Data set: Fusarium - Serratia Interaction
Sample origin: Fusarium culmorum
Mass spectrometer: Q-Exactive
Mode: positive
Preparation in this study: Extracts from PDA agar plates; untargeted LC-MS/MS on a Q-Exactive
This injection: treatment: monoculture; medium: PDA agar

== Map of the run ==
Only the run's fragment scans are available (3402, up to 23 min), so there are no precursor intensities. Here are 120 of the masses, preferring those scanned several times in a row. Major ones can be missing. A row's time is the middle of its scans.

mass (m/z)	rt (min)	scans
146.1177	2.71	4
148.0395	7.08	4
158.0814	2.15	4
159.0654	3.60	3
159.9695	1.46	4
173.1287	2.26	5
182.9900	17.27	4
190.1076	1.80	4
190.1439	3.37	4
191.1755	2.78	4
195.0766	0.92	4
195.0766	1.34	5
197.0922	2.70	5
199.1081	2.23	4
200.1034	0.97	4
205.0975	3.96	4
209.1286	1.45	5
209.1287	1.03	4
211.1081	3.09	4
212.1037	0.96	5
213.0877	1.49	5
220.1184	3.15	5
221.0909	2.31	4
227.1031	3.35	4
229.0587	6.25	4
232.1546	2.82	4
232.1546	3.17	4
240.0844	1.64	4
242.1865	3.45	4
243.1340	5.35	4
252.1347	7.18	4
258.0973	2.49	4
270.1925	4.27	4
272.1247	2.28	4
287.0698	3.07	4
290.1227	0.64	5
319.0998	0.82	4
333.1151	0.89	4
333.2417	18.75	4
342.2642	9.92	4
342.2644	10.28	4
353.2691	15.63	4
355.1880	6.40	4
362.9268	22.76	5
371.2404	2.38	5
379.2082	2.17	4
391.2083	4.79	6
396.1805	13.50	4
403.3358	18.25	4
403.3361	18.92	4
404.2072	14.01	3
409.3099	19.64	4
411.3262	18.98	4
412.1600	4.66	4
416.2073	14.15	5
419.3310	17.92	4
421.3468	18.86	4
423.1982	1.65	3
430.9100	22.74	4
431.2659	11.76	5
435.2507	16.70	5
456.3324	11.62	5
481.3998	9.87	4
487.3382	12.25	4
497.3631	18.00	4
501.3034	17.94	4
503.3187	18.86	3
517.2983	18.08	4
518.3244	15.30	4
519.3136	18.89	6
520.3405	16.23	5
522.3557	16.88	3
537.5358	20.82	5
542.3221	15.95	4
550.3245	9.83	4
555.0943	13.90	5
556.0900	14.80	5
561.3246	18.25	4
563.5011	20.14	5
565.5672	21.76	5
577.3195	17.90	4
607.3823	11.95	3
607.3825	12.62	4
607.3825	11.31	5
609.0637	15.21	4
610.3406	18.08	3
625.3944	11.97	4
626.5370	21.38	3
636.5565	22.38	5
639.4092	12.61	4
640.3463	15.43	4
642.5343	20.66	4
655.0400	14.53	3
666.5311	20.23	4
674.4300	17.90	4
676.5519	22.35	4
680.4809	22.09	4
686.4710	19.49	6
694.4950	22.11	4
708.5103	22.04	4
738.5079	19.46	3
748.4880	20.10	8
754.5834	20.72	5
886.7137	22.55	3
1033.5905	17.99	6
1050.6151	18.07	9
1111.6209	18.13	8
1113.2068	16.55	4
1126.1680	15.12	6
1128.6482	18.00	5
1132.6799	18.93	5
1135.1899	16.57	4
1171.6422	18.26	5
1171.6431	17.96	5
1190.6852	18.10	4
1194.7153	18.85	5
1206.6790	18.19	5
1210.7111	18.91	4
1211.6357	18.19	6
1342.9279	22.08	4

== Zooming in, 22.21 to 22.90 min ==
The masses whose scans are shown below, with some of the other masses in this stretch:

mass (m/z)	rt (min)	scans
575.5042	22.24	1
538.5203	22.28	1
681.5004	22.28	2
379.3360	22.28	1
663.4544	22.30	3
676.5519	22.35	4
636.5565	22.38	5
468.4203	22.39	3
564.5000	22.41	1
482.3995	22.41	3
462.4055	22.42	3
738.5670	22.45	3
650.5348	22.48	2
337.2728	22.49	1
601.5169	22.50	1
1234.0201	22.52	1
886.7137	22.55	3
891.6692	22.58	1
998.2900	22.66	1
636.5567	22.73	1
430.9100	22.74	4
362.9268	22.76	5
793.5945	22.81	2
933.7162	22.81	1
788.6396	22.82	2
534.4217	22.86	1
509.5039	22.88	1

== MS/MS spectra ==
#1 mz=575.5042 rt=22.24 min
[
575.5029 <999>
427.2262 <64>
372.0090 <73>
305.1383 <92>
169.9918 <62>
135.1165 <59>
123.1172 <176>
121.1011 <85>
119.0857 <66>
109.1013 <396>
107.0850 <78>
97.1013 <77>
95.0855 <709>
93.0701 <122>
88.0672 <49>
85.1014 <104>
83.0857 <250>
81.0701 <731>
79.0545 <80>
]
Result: Best ion formula, uncertain: C37H67O4+. The call may need more than this one scan. Estimated probability 0.70.
Fragment ions: 79.0545 C6H7+; 81.0701 C6H9+; 83.0857 C6H11+; 85.1014 C6H13+; 93.0701 C7H9+; 95.0855 C7H11+; 97.1013 C7H13+; 107.0850 C8H11+; 109.1013 C8H13+; 119.0857 C9H11+; 121.1011 C9H13+; 123.1172 C9H15+; 135.1165 C10H15+; 575.5029 precursor

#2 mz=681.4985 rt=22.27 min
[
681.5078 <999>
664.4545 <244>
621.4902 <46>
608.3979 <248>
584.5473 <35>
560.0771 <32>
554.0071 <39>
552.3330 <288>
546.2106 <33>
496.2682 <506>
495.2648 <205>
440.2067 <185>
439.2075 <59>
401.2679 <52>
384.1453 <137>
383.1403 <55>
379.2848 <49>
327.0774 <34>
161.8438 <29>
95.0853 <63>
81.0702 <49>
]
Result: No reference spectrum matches. Formula: undetermined. Fragments with one fitting formula: 95.0853 C7H11+, 81.0702 C6H9+.

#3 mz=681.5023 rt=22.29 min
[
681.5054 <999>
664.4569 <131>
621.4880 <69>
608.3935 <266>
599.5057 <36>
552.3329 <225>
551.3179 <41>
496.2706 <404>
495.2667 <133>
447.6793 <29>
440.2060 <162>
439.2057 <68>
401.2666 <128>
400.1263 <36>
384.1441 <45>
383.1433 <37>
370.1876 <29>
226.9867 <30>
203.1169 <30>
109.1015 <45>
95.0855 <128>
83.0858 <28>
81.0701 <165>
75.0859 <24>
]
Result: Best ion formula, uncertain: C41H70NaO6+. This ion alone may not settle the call.

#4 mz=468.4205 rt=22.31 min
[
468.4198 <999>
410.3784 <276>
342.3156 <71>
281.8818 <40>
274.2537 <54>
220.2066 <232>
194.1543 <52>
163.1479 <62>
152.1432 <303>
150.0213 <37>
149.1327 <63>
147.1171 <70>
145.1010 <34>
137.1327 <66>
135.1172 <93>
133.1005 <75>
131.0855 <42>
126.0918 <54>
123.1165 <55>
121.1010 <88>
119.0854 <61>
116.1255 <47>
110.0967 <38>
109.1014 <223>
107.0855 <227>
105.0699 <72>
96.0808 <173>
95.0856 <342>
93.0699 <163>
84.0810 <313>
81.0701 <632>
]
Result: Likely formula C32H53NO ([M+H]+, ion C32H54NO+). Estimated probability 0.85. Class: Prenol lipids.
Fragment ions: 81.0701 C6H9+; 84.0810 C5H10N+; 93.0699 C7H9+; 95.0856 C7H11+; 96.0808 C6H10N+; 105.0699 C8H9+; 107.0855 C8H11+; 109.1014 C8H13+; 110.0967 C7H12N+; 119.0854 C9H11+; 121.1010 C9H13+; 123.1165 C9H15+; 126.0918 C7H12NO+; 131.0855 C10H11+; 133.1005 C10H13+; 135.1172 C10H15+; 137.1327 C10H17+; 145.1010 C11H13+; 147.1171 C11H15+; 149.1327 C11H17+; 152.1432 C10H18N+; 163.1479 C12H19+; 194.1543 C12H20NO+; 220.2066 C15H26N+; 274.2537 C19H32N+ loss of C13H22O; 342.3156 C24H40N+ loss of C8H14O; 410.3784 C29H48N+ loss of C3H6O; 468.4198 precursor

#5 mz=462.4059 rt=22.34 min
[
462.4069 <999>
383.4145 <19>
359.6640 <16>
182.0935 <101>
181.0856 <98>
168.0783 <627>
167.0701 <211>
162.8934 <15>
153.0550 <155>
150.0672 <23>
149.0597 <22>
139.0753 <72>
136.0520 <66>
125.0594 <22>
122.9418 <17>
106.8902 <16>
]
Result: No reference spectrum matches. Formula candidates: C26H57NO3P+, score 0.16. Fragments with one fitting formula: 153.0550 C8H9O3+.

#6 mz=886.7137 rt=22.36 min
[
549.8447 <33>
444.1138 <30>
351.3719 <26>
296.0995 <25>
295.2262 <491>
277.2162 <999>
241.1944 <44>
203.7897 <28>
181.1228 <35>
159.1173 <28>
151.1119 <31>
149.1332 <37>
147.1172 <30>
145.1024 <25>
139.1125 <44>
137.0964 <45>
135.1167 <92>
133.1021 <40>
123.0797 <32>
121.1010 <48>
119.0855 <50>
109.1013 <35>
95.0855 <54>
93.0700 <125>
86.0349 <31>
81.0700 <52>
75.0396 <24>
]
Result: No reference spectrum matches. Formula: undetermined. Fragments with one fitting formula: 135.1167 C10H15+, 119.0855 C9H11+, 95.0855 C7H11+, 93.0700 C7H9+, 81.0700 C6H9+.

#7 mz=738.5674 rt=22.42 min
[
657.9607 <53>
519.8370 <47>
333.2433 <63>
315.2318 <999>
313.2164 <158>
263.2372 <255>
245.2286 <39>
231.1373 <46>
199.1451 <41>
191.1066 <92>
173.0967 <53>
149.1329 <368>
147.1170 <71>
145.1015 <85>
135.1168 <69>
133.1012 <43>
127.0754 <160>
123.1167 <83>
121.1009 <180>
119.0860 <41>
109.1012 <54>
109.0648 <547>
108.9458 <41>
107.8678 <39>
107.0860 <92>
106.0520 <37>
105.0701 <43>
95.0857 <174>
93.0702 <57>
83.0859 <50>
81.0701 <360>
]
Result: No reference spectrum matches. Formula candidates: C46H76NO6+, score 0.60. Top candidate: [M+NH4]+ of C46H72O6. Assuming C46H76NO6+: assigned ions: 333.2433 C21H33O3+, 315.2318 C21H31O2+, 313.2164 C21H29O2+, 263.2372 C18H31O+, 231.1373 C15H19O2+, 191.1066 C12H15O2+, 173.0967 C12H13O+, 149.1329 C11H17+, 147.1170 C11H15+, 145.1015 C11H13+, 135.1168 C10H15+, 133.1012 C10H13+, 127.0754 C7H11O2+, 123.1167 C9H15+, 121.1009 C9H13+, 119.0860 C9H11+, 109.1012 C8H13+, 109.0648 C7H9O+, 107.0860 C8H11+, 105.0701 C8H9+, 95.0857 C7H11+, 93.0702 C7H9+, 83.0859 C6H11+, 81.0701 C6H9+.

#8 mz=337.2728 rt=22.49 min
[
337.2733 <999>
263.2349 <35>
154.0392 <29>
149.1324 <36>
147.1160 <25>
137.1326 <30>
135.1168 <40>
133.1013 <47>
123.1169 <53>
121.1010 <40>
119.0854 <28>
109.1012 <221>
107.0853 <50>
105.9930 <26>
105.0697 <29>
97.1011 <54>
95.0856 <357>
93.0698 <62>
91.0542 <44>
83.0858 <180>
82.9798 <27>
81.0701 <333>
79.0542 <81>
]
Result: Likely formula C21H38O4 ([M+H-H2O]+, ion C21H37O3+). Estimated probability 0.87.
Fragment ions: 79.0542 C6H7+; 81.0701 C6H9+; 83.0858 C6H11+; 91.0542 C7H7+; 93.0698 C7H9+; 95.0856 C7H11+; 97.1011 C7H13+; 105.0697 C8H9+; 107.0853 C8H11+; 109.1012 C8H13+; 119.0854 C9H11+; 121.1010 C9H13+; 123.1169 C9H15+; 133.1013 C10H13+; 135.1168 C10H15+; 137.1326 C10H17+; 147.1160 C11H15+ loss of C10H22O3; 149.1324 C11H17+ loss of C10H20O3; 337.2733 precursor

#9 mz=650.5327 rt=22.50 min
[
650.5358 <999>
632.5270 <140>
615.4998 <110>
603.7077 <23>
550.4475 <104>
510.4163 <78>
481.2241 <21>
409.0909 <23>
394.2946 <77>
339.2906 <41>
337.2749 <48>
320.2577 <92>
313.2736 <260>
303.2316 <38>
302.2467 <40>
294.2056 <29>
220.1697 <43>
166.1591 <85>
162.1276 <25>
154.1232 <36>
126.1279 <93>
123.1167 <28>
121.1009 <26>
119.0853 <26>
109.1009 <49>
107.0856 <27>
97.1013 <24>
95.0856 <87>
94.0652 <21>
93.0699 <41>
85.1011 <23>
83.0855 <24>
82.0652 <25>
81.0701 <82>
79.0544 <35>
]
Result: Best ion formula, uncertain: C39H72NO6+. Estimated probability 0.70.
Fragment ions: 79.0544 C6H7+; 81.0701 C6H9+; 82.0652 C5H8N+; 83.0855 C6H11+; 85.1011 C6H13+; 93.0699 C7H9+; 94.0652 C6H8N+; 95.0856 C7H11+; 97.1013 C7H13+; 107.0856 C8H11+; 109.1009 C8H13+; 119.0853 C9H11+; 121.1009 C9H13+; 123.1167 C9H15+; 126.1279 C8H16N+; 154.1232 C9H16NO+; 162.1276 C11H16N+; 166.1591 C11H20N+; 220.1697 C14H22NO+; 294.2056 C17H28NO3+; 302.2467 C20H32NO+; 303.2316 C20H31O2+; 313.2736 C19H37O3+; 320.2577 C20H34NO2+; 337.2749 C21H37O3+; 339.2906 C21H39O3+; 394.2946 C23H40NO4+; 510.4163 C30H56NO5+ loss of C9H16O; 550.4475 C33H60NO5+ loss of C6H12O; 615.4998 C39H67O5+ loss of H2O + NH3; 632.5270 C39H70NO5+ loss of H2O; 650.5358 precursor

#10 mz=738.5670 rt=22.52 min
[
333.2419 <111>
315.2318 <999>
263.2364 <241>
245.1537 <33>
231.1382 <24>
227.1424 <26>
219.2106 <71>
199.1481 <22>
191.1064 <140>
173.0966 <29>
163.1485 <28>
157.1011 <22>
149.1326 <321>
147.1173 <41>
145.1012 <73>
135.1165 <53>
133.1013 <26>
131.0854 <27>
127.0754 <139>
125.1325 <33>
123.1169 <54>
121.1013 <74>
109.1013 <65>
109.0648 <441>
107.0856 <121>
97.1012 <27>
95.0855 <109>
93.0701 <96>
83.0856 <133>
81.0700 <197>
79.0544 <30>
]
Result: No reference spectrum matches. Formula candidates: C46H76NO6+, score 0.64. Top candidate: [M+NH4]+ of C46H72O6. Assuming C46H76NO6+: assigned product ions: 333.2419 C21H33O3+, 315.2318 C21H31O2+, 263.2364 C18H31O+, 219.2106 C16H27+, 191.1064 C12H15O2+, 149.1326 C11H17+, 147.1173 C11H15+, 145.1012 C11H13+, 135.1165 C10H15+, 127.0754 C7H11O2+, 123.1169 C9H15+, 121.1013 C9H13+, 109.1013 C8H13+, 109.0648 C7H9O+, 107.0856 C8H11+, 95.0855 C7H11+, 93.0701 C7H9+, 83.0856 C6H11+, 81.0700 C6H9+.

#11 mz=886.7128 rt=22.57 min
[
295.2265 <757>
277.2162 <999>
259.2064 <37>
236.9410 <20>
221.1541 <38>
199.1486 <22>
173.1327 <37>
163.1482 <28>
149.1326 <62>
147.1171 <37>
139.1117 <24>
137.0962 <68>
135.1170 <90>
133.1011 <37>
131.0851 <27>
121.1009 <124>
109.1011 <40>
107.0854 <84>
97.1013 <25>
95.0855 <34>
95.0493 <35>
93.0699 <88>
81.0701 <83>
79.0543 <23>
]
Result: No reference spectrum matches. Formula: undetermined. Fragments with one fitting formula: 149.1326 C11H17+, 135.1170 C10H15+, 121.1009 C9H13+, 107.0854 C8H11+, 93.0699 C7H9+, 81.0701 C6H9+.

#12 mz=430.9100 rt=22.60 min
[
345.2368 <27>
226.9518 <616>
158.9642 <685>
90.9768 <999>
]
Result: Reads as salt cluster ion. Estimated probability 0.80.

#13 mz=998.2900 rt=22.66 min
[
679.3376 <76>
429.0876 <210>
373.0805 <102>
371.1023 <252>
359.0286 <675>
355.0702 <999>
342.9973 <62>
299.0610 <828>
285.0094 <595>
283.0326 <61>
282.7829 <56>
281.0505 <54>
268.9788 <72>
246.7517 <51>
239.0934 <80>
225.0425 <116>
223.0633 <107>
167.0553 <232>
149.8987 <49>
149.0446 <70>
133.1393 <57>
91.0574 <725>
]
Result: Reads as siloxane background ion. Estimated probability 0.95.

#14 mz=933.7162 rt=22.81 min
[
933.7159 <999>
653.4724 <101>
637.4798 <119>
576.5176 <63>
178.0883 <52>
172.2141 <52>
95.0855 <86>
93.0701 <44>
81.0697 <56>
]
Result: Best ion formula, uncertain: C57H98NaO8+.
Fragment ions: 81.0697 C6H9+; 93.0701 C7H9+; 95.0855 C7H11+; 653.4724 C39H66NaO6+; 933.7159 precursor

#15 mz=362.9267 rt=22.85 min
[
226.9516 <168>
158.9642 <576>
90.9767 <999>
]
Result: Reads as salt cluster ion. Estimated probability 0.94.

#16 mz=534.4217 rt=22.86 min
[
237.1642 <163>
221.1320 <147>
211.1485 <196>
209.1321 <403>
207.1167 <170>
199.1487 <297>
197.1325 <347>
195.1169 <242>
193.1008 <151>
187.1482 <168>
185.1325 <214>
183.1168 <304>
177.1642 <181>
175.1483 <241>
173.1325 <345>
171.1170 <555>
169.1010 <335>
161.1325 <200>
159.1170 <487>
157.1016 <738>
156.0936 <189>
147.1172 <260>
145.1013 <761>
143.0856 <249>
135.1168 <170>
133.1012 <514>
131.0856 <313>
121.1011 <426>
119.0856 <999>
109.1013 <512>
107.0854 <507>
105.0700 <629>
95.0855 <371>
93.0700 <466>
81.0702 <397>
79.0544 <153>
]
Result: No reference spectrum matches. Formula: undetermined. Fragments with one fitting formula: 173.1325 C13H17+, 171.1170 C13H15+, 169.1010 C13H13+, 161.1325 C12H17+, 159.1170 C12H15+, 157.1016 C12H13+, 147.1172 C11H15+, 145.1013 C11H13+, 143.0856 C11H11+, 135.1168 C10H15+, 133.1012 C10H13+, 131.0856 C10H11+, 121.1011 C9H13+, 119.0856 C9H11+, 109.1013 C8H13+, 107.0854 C8H11+, 105.0700 C8H9+, 95.0855 C7H11+, 93.0700 C7H9+, 81.0702 C6H9+, 79.0544 C6H7+.

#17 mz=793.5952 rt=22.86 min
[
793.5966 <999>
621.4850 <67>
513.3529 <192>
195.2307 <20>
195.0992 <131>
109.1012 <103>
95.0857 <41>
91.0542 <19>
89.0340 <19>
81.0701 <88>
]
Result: Likely formula C48H82O7 ([M+Na]+, ion C48H82NaO7+). Estimated probability 0.78.
Fragment ions: 81.0701 C6H9+; 91.0542 C7H7+; 95.0857 C7H11+; 109.1012 C8H13+; 195.0992 C9H16NaO3+; 513.3529 C30H50NaO5+; 793.5966 precursor

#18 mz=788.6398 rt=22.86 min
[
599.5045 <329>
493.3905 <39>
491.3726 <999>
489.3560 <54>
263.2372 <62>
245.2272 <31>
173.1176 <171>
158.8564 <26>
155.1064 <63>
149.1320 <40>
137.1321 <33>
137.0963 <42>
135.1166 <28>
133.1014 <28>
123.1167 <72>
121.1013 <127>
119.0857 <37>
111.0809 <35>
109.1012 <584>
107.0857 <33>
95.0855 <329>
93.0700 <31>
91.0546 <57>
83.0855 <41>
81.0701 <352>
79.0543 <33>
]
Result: Appears at about the same time as scan 17, and the two masses fit one molecule, C48H82O7, as [M+Na]+ there and [M+NH4]+ here. So this ion is probably C48H86NO7+.
Fragment ions: 81.0701 C6H9+; 83.0855 C6H11+; 91.0546 C7H7+; 95.0855 C7H11+; 109.1012 C8H13+; 121.1013 C9H13+; 123.1167 C9H15+; 137.0963 C9H13O+; 149.1320 C11H17+; 155.1064 C9H15O2+; 173.1176 C9H17O3+; 263.2372 C18H31O+; 489.3560 C30H49O5+; 491.3726 C30H51O5+; 599.5045 C39H67O4+ loss of C9H19NO3

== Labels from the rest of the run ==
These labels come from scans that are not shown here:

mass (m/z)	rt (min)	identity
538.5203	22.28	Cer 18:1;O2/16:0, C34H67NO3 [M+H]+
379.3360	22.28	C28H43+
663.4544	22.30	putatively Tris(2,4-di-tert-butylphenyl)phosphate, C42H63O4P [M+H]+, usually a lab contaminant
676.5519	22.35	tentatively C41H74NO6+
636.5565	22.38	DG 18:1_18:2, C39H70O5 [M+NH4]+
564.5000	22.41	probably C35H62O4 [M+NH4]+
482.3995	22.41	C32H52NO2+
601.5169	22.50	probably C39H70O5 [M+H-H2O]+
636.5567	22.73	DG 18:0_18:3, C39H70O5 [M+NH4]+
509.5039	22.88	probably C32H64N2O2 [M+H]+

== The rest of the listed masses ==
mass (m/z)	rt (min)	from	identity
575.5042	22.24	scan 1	tentatively C37H67O4+
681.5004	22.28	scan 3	tentatively C41H70NaO6+
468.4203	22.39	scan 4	probably C32H53NO [M+H]+
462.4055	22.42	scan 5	unassigned
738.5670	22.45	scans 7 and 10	unassigned
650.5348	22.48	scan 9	tentatively C39H72NO6+
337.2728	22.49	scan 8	probably C21H38O4 [M+H-H2O]+
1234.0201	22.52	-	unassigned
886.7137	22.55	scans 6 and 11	unassigned
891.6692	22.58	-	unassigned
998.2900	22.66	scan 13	probably a siloxane background ion
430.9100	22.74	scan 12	probably a salt cluster ion
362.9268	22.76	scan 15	probably a salt cluster ion
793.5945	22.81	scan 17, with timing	probably [M+Na]+ of the molecule that gives 788.6396 (C48H82O7)
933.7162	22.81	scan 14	tentatively C57H98NaO8+
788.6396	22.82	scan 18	probably C48H82O7 [M+NH4]+
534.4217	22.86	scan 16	unassigned

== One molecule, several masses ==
- At 22.82 min, 2 masses probably come from one molecule, C48H82O7: 788.6396 [M+NH4]+ and 793.5945 [M+Na]+.